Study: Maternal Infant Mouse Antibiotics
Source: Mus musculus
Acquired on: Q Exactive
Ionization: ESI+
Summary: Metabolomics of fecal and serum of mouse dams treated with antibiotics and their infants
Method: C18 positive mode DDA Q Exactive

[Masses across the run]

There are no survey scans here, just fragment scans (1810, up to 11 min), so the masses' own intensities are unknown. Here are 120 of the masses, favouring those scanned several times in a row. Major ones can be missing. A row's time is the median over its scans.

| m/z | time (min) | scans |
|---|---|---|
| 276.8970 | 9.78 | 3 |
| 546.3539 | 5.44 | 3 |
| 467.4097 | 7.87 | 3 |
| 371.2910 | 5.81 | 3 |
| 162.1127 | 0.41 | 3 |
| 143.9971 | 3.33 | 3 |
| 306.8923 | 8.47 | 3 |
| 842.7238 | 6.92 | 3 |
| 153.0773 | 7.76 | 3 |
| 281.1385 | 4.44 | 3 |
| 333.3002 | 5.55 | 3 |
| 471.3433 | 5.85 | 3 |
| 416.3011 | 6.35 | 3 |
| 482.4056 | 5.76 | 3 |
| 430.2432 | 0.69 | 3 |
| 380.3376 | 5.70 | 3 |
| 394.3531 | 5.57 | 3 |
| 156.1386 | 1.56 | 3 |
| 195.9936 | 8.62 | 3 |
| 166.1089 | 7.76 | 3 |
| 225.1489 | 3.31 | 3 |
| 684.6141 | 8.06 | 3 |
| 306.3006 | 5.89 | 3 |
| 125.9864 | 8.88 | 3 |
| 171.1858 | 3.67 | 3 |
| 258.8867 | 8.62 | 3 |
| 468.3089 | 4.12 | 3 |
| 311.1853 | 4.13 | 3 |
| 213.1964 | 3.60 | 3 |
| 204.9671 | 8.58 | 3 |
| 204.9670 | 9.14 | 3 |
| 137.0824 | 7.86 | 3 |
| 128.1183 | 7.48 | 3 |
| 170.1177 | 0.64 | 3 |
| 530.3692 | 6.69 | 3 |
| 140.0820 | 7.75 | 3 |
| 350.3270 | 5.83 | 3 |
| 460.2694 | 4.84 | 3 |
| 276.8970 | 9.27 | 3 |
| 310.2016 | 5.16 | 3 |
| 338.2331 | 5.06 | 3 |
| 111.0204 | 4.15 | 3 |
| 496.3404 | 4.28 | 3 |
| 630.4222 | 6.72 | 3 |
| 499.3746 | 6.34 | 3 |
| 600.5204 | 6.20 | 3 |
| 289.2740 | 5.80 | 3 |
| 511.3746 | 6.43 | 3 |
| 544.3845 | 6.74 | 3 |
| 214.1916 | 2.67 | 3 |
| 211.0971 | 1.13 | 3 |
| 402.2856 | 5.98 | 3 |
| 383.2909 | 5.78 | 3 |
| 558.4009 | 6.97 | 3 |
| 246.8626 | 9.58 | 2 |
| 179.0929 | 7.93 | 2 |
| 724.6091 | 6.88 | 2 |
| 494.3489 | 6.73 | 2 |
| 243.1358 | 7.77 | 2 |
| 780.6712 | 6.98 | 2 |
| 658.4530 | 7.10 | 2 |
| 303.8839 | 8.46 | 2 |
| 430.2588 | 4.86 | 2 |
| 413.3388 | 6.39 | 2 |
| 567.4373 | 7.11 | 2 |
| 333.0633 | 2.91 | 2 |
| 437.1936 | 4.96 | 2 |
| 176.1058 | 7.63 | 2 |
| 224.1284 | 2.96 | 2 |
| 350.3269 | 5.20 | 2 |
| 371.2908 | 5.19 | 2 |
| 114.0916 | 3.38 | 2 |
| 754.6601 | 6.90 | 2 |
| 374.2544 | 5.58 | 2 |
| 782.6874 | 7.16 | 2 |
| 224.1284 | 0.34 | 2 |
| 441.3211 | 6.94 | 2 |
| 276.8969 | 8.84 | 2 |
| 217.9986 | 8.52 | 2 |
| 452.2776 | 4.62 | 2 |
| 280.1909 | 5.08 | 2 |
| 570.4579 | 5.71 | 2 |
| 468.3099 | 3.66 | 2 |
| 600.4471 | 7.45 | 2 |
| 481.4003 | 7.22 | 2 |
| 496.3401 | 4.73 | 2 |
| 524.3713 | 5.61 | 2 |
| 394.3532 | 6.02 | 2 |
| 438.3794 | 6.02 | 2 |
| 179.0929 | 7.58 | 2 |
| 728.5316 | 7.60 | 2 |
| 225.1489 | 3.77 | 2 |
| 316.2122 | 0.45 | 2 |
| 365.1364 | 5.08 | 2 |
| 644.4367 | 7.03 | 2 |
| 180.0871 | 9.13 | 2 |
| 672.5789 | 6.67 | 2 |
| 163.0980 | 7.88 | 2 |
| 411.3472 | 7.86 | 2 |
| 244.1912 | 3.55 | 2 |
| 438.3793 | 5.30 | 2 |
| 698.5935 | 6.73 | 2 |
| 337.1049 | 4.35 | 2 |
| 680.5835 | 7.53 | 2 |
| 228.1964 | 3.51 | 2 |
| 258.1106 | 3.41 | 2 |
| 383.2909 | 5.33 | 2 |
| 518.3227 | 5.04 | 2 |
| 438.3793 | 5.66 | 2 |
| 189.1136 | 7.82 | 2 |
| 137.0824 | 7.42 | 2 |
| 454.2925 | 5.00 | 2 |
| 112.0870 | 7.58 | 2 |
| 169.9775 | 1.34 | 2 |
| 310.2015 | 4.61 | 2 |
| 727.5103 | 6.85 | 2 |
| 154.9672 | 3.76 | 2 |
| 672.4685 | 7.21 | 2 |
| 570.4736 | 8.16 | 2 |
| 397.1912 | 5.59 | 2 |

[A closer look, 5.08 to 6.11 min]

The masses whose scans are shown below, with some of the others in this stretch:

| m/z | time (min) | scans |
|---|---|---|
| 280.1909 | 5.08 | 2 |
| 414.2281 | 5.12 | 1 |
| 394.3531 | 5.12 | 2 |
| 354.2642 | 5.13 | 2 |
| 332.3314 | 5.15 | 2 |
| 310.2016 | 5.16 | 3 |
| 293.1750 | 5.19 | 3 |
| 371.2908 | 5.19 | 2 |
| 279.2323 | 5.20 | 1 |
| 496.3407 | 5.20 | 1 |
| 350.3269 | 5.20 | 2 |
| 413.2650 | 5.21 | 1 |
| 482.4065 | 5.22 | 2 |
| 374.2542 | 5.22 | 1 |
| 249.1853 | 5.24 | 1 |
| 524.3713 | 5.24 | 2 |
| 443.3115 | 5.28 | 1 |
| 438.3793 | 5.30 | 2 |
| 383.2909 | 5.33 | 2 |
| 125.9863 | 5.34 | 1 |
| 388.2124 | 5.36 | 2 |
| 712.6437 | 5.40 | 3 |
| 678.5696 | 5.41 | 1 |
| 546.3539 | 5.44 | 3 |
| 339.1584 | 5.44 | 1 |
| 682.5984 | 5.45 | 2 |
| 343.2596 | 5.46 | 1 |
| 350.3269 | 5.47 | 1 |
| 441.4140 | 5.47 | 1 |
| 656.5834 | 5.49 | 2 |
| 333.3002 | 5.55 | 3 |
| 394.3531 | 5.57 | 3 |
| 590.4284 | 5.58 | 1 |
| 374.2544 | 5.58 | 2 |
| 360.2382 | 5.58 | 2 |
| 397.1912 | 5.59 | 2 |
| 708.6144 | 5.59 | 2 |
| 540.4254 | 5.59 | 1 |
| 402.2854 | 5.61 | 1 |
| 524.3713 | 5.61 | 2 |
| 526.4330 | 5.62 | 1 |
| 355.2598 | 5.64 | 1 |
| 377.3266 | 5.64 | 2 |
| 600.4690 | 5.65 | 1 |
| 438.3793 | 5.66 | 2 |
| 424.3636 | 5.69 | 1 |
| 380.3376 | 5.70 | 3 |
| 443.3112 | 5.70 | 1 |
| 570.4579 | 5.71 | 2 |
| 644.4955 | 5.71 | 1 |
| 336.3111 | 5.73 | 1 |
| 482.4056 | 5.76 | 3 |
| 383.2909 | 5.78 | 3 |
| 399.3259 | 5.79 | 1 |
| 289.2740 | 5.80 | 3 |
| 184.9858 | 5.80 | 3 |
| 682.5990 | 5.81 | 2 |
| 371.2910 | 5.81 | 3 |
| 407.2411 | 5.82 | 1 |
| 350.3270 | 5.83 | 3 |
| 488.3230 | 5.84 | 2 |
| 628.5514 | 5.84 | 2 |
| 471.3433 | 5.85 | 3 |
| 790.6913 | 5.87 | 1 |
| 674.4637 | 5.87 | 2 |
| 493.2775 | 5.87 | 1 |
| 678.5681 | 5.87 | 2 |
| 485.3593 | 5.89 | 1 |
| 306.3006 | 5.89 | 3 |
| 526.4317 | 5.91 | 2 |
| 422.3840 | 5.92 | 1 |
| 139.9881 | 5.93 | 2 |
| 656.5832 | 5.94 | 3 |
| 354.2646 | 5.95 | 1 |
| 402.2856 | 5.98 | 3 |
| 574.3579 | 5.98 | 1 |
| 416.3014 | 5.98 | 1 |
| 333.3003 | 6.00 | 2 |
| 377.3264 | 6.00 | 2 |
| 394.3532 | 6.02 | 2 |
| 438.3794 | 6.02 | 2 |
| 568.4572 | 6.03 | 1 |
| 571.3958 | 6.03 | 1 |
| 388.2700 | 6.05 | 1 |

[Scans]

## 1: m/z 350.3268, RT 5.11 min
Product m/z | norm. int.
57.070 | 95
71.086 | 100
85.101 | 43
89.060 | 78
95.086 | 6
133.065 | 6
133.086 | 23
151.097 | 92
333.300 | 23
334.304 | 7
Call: [M+NH4]+ of C19H40O4; a weak lead is 2-[2-(2-tridecoxyethoxy)ethoxy]ethanol, CCCCCCCCCCCCCOCCOCCOCCO or something close to it. Class: Organooxygen compounds.
Fragment ions:
57.070 C4H9+
71.086 C5H11+
85.101 C6H13+
95.086 C7H11+
151.097 C6H15O4+ loss of C13H29N
333.300 C19H41O4+ loss of NH3

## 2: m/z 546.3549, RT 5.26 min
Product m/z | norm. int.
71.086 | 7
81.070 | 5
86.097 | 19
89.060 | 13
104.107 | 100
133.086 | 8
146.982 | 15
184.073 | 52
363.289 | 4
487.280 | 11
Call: C26H54NO7P, [M+Na]+: LPC 18:0 or an isomer (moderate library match). Branching and the place of the chain on the backbone are not determined.
Fragment ions:
71.086 C5H11+
81.070 C6H9+
86.097 C5H12N+
104.107 C5H14NO+
146.982 C2H5NaO4P+
487.280 C23H45NaO7P+ loss of C3H9N

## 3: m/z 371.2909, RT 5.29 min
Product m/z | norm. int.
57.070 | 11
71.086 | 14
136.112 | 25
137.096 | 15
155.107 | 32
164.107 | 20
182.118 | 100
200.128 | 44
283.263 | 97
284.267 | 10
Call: Composition C20H39N2O4+; not identified further.
Fragment ions:
57.070 C4H9+
71.086 C5H11+
136.112 C9H14N+
137.096 C9H13O+
155.107 C9H15O2+
164.107 C10H14NO+
182.118 C10H16NO2+ loss of C10H23NO2
200.128 C10H18NO3+ loss of C10H21NO
283.263 C18H35O2+ loss of C2H4N2O2

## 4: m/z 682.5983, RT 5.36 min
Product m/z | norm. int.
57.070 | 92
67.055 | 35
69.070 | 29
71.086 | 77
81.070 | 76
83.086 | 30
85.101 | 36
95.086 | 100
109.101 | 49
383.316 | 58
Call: Level 3: TG 38:1 | C41H76O6 | [M+NH4]+. Sum composition; the individual chains are not resolved.
Fragment ions:
57.070 C4H9+
67.055 C5H7+
69.070 C5H9+
71.086 C5H11+
81.070 C6H9+
83.086 C6H11+
85.101 C6H13+
95.086 C7H11+
109.101 C8H13+
383.316 C23H43O4+

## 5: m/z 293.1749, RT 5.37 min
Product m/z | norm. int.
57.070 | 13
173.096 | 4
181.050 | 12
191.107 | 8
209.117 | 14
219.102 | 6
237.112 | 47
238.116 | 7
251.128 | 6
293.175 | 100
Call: Composition C17H25O4+; not identified further.
Fragment ions:
57.070 C4H9+
173.096 C12H13O+ loss of C5H12O3
181.050 C9H9O4+ loss of C8H16
191.107 C12H15O2+ loss of C5H10O2
209.117 C12H17O3+ loss of C5H8O
219.102 C13H15O3+ loss of C4H10O
237.112 C13H17O4+ loss of C4H8
251.128 C14H19O4+ loss of C3H6
293.175 C17H25O4+ (precursor)

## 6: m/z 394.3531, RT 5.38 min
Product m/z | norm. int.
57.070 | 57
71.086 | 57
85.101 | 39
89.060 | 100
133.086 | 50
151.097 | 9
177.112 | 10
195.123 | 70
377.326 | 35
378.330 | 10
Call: C21H48NO5+; most likely C21H44O5 as [M+NH4]+. No structure assigned. Class: Organooxygen compounds.
Fragment ions:
57.070 C4H9+
71.086 C5H11+
85.101 C6H13+
151.097 C6H15O4+
195.123 C8H19O5+ loss of C13H29N
377.326 C21H45O5+ loss of NH3

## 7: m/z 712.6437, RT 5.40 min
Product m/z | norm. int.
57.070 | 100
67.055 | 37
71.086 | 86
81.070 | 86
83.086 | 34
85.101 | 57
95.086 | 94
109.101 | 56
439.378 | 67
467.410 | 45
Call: Lipid: TG 40:0 (C43H82O6, [M+NH4]+).
Fragment ions:
57.070 C4H9+
67.055 C5H7+
71.086 C5H11+
81.070 C6H9+
83.086 C6H11+
85.101 C6H13+
95.086 C7H11+
109.101 C8H13+
439.378 C27H51O4+
467.410 C29H55O4+

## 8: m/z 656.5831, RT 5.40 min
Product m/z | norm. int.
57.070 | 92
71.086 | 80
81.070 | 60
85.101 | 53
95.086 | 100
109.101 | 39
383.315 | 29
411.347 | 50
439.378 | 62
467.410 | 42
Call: Lipid: TG 36:0 (C39H74O6, [M+NH4]+). Only the total of carbons and double bonds is known.
Fragment ions:
57.070 C4H9+
71.086 C5H11+
81.070 C6H9+
85.101 C6H13+
95.086 C7H11+
109.101 C8H13+
383.315 C23H43O4+
411.347 C25H47O4+
439.378 C27H51O4+
467.410 C29H55O4+ loss of C10H23NO2

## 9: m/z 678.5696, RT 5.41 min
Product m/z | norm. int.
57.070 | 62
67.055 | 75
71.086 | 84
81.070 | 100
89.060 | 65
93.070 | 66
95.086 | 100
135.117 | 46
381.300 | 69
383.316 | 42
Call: [M+NH4]+ of TG 38:3, C41H72O6 (rule-based lipid annotation).
Fragment ions:
57.070 C4H9+
67.055 C5H7+
71.086 C5H11+
81.070 C6H9+
93.070 C7H9+
95.086 C7H11+
135.117 C10H15+
381.300 C23H41O4+
383.316 C23H43O4+

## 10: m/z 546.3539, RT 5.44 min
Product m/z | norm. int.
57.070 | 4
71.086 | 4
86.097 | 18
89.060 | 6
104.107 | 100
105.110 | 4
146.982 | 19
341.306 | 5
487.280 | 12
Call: C26H54NO7P, seen as [M+Na]+: LPC 18:0.
Fragment ions:
57.070 C4H9+
71.086 C5H11+
86.097 C5H12N+
104.107 C5H14NO+
146.982 C2H5NaO4P+
341.306 C21H41O3+
487.280 C23H45NaO7P+ loss of C3H9N

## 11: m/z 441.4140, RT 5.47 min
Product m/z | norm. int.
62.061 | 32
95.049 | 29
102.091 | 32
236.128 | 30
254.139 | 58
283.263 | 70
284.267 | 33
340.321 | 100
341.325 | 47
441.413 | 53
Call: Ion formula probably C27H54NO3+. What was isolated is the M+1 isotope of that ion.

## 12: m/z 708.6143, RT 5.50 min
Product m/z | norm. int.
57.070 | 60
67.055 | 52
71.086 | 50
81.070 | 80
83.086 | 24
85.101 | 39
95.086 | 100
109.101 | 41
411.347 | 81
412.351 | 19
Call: Level 3: TG 40:2 | C43H78O6 | [M+NH4]+.
Fragment ions:
57.070 C4H9+
67.055 C5H7+
71.086 C5H11+
81.070 C6H9+
83.086 C6H11+
85.101 C6H13+
95.086 C7H11+
109.101 C8H13+
411.347 C25H47O4+

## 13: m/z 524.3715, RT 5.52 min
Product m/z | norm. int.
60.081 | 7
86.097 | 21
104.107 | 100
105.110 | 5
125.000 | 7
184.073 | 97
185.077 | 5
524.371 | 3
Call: Level 3: LPC 18:0 | C26H54NO7P | [M+H]+.
Fragment ions:
60.081 C3H10N+
86.097 C5H12N+
104.107 C5H14NO+
125.000 C2H6O4P+
184.073 C5H15NO4P+
524.371 C26H55NO7P+ (precursor)

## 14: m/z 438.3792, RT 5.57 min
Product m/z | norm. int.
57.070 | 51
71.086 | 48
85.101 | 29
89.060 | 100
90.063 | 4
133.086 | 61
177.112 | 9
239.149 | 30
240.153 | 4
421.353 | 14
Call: C23H52NO6+; most likely C23H48O6 as [M+NH4]+. No structure assigned.
Fragment ions:
57.070 C4H9+
71.086 C5H11+
85.101 C6H13+
239.149 C10H23O6+ loss of C13H29N
421.353 C23H49O6+ loss of NH3

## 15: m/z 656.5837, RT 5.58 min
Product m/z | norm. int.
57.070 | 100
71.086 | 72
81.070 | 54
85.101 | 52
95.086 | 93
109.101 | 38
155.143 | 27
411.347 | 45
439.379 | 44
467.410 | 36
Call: Lipid: TG 36:0 (C39H74O6, [M+NH4]+).
Fragment ions:
57.070 C4H9+
71.086 C5H11+
81.070 C6H9+
85.101 C6H13+
95.086 C7H11+
109.101 C8H13+
155.143 C10H19O+
411.347 C25H47O4+
439.379 C27H51O4+
467.410 C29H55O4+ loss of C10H23NO2

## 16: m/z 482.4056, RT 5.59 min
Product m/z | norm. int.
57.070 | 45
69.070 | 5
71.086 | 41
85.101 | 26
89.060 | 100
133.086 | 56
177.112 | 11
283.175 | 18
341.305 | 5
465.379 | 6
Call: C25H56NO7+; most likely C25H52O7 as [M+NH4]+. No structure assigned.
Fragment ions:
57.070 C4H9+
69.070 C5H9+
71.086 C5H11+
85.101 C6H13+
283.175 C12H27O7+ loss of C13H29N
465.379 C25H53O7+ loss of NH3

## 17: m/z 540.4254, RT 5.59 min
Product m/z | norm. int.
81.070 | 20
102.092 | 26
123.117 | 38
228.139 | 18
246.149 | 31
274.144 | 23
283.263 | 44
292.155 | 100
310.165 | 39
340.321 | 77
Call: C31H58NO6+; most likely C31H57NO6 as [M+H]+. No structure assigned. A better scan would help confirm this.
Fragment ions:
81.070 C6H9+
102.092 C5H12NO+
123.117 C9H15+
228.139 C15H18NO+
246.149 C15H20NO2+
274.144 C16H20NO3+
283.263 C18H35O2+
292.155 C16H22NO4+
340.321 C21H42NO2+
Chance of each structure for C31H57NO6 [M+H]+:
CCCCCCCCCCCCCCCC(=O)OCCN1C(C)(C)CC(OC(=O)CCC(=O)O)CC1(C)C (in silico) (0.15)
something else (0.85)

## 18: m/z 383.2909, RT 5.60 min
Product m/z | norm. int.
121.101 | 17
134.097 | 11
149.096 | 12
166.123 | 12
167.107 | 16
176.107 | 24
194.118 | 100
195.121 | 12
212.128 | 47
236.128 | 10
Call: C21H39N2O4+; most likely C21H35NO4 as [M+NH4]+. No structure assigned.
Fragment ions:
121.101 C9H13+
134.097 C9H12N+
149.096 C10H13O+
166.123 C10H16NO+
167.107 C10H15O2+
176.107 C11H14NO+
194.118 C11H16NO2+ loss of C10H23NO2
212.128 C11H18NO3+ loss of C10H21NO

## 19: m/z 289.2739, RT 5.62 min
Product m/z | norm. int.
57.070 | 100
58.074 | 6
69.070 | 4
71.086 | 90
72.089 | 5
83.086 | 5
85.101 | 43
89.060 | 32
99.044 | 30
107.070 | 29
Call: C17H37O3+; most likely C17H36O3 as [M+H]+. No structure assigned. Class: Organooxygen compounds.
Fragment ions:
57.070 C4H9+
69.070 C5H9+
71.086 C5H11+
83.086 C6H11+
85.101 C6H13+
107.070 C4H11O3+ loss of C13H26
Chance of each structure for C17H36O3 [M+H]+:
2-(2-tridecoxyethoxy)ethanol, CCCCCCCCCCCCCOCCOCCO (0.27)
something else (0.73)

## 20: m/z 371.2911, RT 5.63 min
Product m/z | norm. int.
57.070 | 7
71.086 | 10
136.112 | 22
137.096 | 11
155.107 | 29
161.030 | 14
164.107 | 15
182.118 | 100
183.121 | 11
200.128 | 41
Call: C20H39N2O4+; most likely C20H35NO4 as [M+NH4]+. No structure assigned.
Fragment ions:
57.070 C4H9+
71.086 C5H11+
136.112 C9H14N+
137.096 C9H13O+
155.107 C9H15O2+
164.107 C10H14NO+
182.118 C10H16NO2+ loss of C10H23NO2
200.128 C10H18NO3+ loss of C10H21NO

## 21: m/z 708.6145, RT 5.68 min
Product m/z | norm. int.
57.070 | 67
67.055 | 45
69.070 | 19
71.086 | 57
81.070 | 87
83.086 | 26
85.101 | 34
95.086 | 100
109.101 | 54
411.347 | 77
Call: [M+NH4]+ of TG 40:2, C43H78O6 (rule-based lipid annotation).
Fragment ions:
57.070 C4H9+
67.055 C5H7+
69.070 C5H9+
71.086 C5H11+
81.070 C6H9+
83.086 C6H11+
85.101 C6H13+
95.086 C7H11+
109.101 C8H13+
411.347 C25H47O4+

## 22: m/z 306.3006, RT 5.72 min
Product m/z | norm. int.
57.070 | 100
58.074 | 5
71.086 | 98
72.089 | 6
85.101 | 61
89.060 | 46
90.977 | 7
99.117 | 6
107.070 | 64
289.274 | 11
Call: C17H40NO3+; most likely C17H36O3 as [M+NH4]+. No structure assigned.
Fragment ions:
57.070 C4H9+
71.086 C5H11+
85.101 C6H13+
99.117 C7H15+
107.070 C4H11O3+ loss of C13H29N
289.274 C17H37O3+ loss of NH3
Chance of each structure for C17H36O3 [M+NH4]+:
2-(2-tridecoxyethoxy)ethanol, CCCCCCCCCCCCCOCCOCCO (0.17)
something else (0.83)

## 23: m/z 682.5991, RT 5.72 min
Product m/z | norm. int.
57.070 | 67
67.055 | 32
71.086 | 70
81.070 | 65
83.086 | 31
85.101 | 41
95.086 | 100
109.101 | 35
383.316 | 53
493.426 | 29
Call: Level 3: TG 38:1 | C41H76O6 | [M+NH4]+. Only the total of carbons and double bonds is known.
Fragment ions:
57.070 C4H9+
67.055 C5H7+
71.086 C5H11+
81.070 C6H9+
83.086 C6H11+
85.101 C6H13+
95.086 C7H11+
109.101 C8H13+
383.316 C23H43O4+
493.426 C31H57O4+ loss of C10H23NO2

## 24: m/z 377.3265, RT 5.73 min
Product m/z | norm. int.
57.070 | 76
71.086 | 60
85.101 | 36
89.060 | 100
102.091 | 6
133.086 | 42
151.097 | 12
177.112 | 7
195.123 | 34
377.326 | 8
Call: This mass peaks at the same time as that of scan 6, and the two masses fit one molecule, C21H44O5, as [M+NH4]+ there and [M+H]+ here. [M+H]+ of C21H44O5; a weak lead is 2-[2-[2-(2-tridecoxyethoxy)ethoxy]ethoxy]ethanol, CCCCCCCCCCCCCOCCOCCOCCOCCO or something close to it. Class: Organooxygen compounds.
Fragment ions:
57.070 C4H9+
71.086 C5H11+
85.101 C6H13+
151.097 C6H15O4+
195.123 C8H19O5+ loss of C13H26
377.326 C21H45O5+ (precursor)

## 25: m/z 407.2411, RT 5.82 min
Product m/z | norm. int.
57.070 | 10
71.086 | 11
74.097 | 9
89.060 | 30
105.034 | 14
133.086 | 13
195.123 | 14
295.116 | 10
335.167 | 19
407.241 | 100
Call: Low-mass fragments fit 133.086 C6H13O3+, 89.060 C4H9O2+, 74.097 C4H12N+, 71.086 C5H11+, 57.070 C4H9+.

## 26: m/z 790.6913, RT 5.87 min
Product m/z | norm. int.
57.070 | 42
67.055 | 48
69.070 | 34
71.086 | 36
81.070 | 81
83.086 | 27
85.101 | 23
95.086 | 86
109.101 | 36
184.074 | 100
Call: Low-mass fragments fit 109.101 C8H13+, 95.086 C7H11+, 85.101 C6H13+, 83.086 C6H11+, 81.070 C6H9+, 71.086 C5H11+, 69.070 C5H9+, 67.055 C5H7+, 57.070 C4H9+.

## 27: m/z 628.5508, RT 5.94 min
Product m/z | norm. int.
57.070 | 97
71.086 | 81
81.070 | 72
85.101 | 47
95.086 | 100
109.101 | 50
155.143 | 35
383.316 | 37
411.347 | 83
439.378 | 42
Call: [M+NH4]+ of TG 34:0, C37H70O6 (rule-based lipid annotation). Only the total of carbons and double bonds is known.
Fragment ions:
57.070 C4H9+
71.086 C5H11+
81.070 C6H9+
85.101 C6H13+
95.086 C7H11+
109.101 C8H13+
155.143 C10H19O+
383.316 C23H43O4+
411.347 C25H47O4+
439.378 C27H51O4+ loss of C10H23NO2

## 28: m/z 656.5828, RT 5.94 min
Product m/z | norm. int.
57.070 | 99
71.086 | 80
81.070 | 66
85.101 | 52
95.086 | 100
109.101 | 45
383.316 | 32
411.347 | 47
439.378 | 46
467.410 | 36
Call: [M+NH4]+ of TG 36:0, C39H74O6 (rule-based lipid annotation). Sum composition; the individual chains are not resolved.
Fragment ions:
57.070 C4H9+
71.086 C5H11+
81.070 C6H9+
85.101 C6H13+
95.086 C7H11+
109.101 C8H13+
383.316 C23H43O4+
411.347 C25H47O4+
439.378 C27H51O4+
467.410 C29H55O4+ loss of C10H23NO2

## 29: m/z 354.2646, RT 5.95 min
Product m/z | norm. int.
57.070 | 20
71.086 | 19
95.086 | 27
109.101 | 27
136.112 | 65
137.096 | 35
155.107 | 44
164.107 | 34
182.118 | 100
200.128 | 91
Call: Composition C20H36NO4+; not identified further.
Fragment ions:
57.070 C4H9+
71.086 C5H11+
95.086 C7H11+
109.101 C8H13+
136.112 C9H14N+
137.096 C9H13O+
155.107 C9H15O2+ loss of C11H21NO2
164.107 C10H14NO+ loss of C10H22O3
182.118 C10H16NO2+ loss of C10H20O2
200.128 C10H18NO3+ loss of C10H18O

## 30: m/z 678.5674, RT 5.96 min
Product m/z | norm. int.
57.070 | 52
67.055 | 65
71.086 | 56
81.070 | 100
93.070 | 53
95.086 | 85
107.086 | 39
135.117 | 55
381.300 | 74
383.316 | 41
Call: Lipid: TG 38:3 (C41H72O6, [M+NH4]+).
Fragment ions:
57.070 C4H9+
67.055 C5H7+
71.086 C5H11+
81.070 C6H9+
93.070 C7H9+
95.086 C7H11+
107.086 C8H11+
135.117 C10H15+
381.300 C23H41O4+
383.316 C23H43O4+

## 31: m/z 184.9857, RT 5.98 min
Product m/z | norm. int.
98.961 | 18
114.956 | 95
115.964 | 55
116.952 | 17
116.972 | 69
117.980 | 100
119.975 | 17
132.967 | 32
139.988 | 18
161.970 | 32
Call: Likely inorganic or metal-containing ion.

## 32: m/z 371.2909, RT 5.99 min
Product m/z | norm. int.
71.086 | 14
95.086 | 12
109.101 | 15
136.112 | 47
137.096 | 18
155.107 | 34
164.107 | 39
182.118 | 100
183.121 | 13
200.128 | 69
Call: Composition C20H39N2O4+; not identified further.
Fragment ions:
71.086 C5H11+
95.086 C7H11+
109.101 C8H13+
136.112 C9H14N+
137.096 C9H13O+
155.107 C9H15O2+
164.107 C10H14NO+
182.118 C10H16NO2+ loss of C10H23NO2
200.128 C10H18NO3+ loss of C10H21NO

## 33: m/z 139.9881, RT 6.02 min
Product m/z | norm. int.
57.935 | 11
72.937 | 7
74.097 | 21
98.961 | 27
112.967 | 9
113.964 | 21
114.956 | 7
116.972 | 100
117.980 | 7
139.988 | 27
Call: Likely inorganic or metal-containing ion.

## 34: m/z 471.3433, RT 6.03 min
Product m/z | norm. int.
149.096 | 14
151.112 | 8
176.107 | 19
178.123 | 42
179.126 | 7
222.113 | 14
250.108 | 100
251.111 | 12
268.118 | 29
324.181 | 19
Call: Ion formula probably C28H48NaO4+. A better scan would help confirm this. Some main peaks are unassigned, so the spectrum may be mixed.

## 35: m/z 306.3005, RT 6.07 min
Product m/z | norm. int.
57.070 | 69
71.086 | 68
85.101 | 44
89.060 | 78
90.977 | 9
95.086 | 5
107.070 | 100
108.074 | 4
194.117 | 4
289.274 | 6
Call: C17H40NO3+; most likely C17H36O3 as [M+NH4]+. No structure assigned.
Fragment ions:
57.070 C4H9+
71.086 C5H11+
85.101 C6H13+
95.086 C7H11+
107.070 C4H11O3+ loss of C13H29N
289.274 C17H37O3+ loss of NH3
Chance of each structure for C17H36O3 [M+NH4]+:
2-(2-tridecoxyethoxy)ethanol, CCCCCCCCCCCCCOCCOCCO (0.17)
something else (0.83)

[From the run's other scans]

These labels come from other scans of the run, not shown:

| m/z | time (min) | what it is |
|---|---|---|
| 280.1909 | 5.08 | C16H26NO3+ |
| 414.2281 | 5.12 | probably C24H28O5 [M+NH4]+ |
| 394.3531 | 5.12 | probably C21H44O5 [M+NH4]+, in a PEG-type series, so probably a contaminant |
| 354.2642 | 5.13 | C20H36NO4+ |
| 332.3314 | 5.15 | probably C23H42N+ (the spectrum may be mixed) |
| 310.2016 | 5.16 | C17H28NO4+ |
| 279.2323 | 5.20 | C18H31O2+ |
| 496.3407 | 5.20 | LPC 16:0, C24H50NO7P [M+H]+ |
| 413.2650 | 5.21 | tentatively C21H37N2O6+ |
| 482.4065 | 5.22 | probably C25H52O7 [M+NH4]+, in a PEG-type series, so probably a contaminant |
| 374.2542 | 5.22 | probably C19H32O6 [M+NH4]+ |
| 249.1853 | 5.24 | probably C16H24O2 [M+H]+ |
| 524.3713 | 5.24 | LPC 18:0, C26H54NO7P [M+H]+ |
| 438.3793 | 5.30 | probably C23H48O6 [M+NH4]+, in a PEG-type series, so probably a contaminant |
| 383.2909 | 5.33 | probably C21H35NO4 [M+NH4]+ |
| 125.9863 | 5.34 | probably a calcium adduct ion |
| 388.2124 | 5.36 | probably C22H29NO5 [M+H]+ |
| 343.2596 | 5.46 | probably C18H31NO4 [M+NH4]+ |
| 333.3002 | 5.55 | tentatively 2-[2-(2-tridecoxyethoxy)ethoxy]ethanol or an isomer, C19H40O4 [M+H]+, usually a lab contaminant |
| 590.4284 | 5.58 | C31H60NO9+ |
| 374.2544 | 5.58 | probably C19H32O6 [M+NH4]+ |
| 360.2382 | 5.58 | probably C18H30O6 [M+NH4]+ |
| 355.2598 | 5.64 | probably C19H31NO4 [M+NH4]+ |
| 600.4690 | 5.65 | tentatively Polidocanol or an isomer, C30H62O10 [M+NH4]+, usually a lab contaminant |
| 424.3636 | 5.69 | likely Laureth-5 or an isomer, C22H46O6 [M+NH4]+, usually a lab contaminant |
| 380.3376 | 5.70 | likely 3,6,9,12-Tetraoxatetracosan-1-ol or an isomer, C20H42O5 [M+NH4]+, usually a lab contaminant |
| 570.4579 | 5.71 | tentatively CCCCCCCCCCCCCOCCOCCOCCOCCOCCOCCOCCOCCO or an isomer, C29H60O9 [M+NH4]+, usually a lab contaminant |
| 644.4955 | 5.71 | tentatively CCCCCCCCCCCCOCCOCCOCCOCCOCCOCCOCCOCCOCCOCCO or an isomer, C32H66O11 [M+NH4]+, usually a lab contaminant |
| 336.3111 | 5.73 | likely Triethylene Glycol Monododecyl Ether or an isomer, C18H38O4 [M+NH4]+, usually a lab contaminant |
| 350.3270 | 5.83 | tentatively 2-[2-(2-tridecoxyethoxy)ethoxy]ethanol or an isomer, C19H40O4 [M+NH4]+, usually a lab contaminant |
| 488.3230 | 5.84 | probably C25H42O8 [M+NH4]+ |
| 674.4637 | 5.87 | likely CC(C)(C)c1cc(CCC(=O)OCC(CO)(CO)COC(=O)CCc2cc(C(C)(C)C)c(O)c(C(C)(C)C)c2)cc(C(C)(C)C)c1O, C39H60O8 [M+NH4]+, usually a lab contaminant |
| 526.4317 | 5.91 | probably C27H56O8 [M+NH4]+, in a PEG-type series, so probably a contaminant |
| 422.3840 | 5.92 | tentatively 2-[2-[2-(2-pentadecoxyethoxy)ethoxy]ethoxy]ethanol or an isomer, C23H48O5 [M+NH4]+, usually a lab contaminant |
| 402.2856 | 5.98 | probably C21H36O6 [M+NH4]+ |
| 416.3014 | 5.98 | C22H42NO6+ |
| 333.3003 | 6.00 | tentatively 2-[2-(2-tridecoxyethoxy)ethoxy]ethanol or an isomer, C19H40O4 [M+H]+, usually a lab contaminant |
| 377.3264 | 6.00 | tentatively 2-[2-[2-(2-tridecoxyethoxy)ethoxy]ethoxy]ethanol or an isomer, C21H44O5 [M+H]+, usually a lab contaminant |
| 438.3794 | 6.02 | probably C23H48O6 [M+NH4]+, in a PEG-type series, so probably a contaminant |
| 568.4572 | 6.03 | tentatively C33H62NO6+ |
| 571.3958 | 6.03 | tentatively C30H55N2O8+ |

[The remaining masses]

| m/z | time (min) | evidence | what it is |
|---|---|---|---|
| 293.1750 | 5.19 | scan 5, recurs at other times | C17H25O4+ (perhaps background, or a peak's tail) |
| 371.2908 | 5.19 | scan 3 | C20H39N2O4+ |
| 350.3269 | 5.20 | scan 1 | tentatively 2-[2-(2-tridecoxyethoxy)ethoxy]ethanol or an isomer, C19H40O4 [M+NH4]+, usually a lab contaminant |
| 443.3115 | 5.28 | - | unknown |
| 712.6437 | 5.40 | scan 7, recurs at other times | TG 40:0, C43H82O6 [M+NH4]+ (perhaps background, or a peak's tail) |
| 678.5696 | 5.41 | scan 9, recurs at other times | TG 38:3, C41H72O6 [M+NH4]+ (perhaps background, or a peak's tail) |
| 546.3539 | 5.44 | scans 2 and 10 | putatively LPC 18:0, C26H54NO7P [M+Na]+ |
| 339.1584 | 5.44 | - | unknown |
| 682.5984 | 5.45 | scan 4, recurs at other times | TG 38:1, C41H76O6 [M+NH4]+ (perhaps background, or a peak's tail) |
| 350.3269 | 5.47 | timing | probably [M+NH4]+ of the molecule that gives 333.3002 (tentatively 2-[2-(2-tridecoxyethoxy)ethoxy]ethanol or an isomer), usually a lab contaminant |
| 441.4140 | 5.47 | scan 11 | perhaps an isotope peak of C27H54NO3+ |
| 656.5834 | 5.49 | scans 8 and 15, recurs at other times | TG 36:0, C39H74O6 [M+NH4]+ (perhaps background, or a peak's tail) |
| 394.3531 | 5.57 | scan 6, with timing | probably [M+NH4]+ of the molecule that gives 377.3266 (C21H44O5), usually a lab contaminant |
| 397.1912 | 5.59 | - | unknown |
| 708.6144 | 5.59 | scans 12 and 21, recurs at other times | TG 40:2, C43H78O6 [M+NH4]+ (perhaps background, or a peak's tail) |
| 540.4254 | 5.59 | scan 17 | probably C31H57NO6 [M+H]+ |
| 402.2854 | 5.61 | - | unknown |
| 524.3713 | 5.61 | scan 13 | LPC 18:0, C26H54NO7P [M+H]+ |
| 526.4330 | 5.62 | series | likely an ethoxylated polymer, one of a series with steps of C2H4O |
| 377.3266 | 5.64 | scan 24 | tentatively 2-[2-[2-(2-tridecoxyethoxy)ethoxy]ethoxy]ethanol or an isomer, C21H44O5 [M+H]+, usually a lab contaminant |
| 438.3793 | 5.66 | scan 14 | probably C23H48O6 [M+NH4]+, in a PEG-type series, so probably a contaminant |
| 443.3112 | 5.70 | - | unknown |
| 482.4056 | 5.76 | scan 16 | probably C25H52O7 [M+NH4]+, in a PEG-type series, so probably a contaminant |
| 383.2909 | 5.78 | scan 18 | probably C21H35NO4 [M+NH4]+ |
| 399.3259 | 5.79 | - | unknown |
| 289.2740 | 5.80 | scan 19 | probably C17H36O3 [M+H]+ |
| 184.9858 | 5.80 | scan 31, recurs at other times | probably an inorganic or metal-containing ion (perhaps background, or a peak's tail) |
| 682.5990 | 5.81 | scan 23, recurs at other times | TG 38:1, C41H76O6 [M+NH4]+ (perhaps background, or a peak's tail) |
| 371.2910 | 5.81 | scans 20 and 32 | probably C20H35NO4 [M+NH4]+ |
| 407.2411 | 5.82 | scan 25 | unknown |
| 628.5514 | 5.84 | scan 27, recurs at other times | TG 34:0, C37H70O6 [M+NH4]+ (perhaps background, or a peak's tail) |
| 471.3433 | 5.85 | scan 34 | tentatively C28H48NaO4+ (the spectrum may be mixed) |
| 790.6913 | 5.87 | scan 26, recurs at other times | unknown (perhaps background, or a peak's tail) |
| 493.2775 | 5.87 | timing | probably [M+Na]+ of the molecule that gives 488.3230 (C25H42O8) |
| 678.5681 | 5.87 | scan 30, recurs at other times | TG 38:3, C41H72O6 [M+NH4]+ (perhaps background, or a peak's tail) |
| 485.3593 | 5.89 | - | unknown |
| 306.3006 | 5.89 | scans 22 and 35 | probably C17H36O3 [M+NH4]+, in a PEG-type series, so probably a contaminant |
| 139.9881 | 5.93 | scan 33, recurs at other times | probably an inorganic or metal-containing ion (perhaps background, or a peak's tail) |
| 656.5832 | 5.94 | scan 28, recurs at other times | TG 36:0, C39H74O6 [M+NH4]+ (perhaps background, or a peak's tail) |
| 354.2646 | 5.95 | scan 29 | C20H36NO4+ |
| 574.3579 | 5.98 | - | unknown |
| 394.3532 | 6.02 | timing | probably [M+NH4]+ of the molecule that gives 377.3264 (C21H44O5), usually a lab contaminant |
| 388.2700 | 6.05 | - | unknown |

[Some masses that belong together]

- At 5.55 min, 2 masses probably come from one molecule, tentatively 2-[2-(2-tridecoxyethoxy)ethoxy]ethanol or an isomer (C19H40O4), usually a lab contaminant: 333.3002 [M+H]+ and 350.3269 [M+NH4]+.
- At 5.64 min, 2 masses probably come from one molecule, tentatively 2-[2-[2-(2-tridecoxyethoxy)ethoxy]ethoxy]ethanol or an isomer (C21H44O5), usually a lab contaminant: 377.3266 [M+H]+ and 394.3531 [M+NH4]+.
- At 5.84 min, 2 masses probably come from one molecule, C25H42O8: 488.3230 [M+NH4]+ and 493.2775 [M+Na]+.
- At 6.00 min, 2 masses probably come from one molecule, tentatively 2-[2-[2-(2-tridecoxyethoxy)ethoxy]ethoxy]ethanol or an isomer (C21H44O5), usually a lab contaminant: 377.3264 [M+H]+ and 394.3532 [M+NH4]+.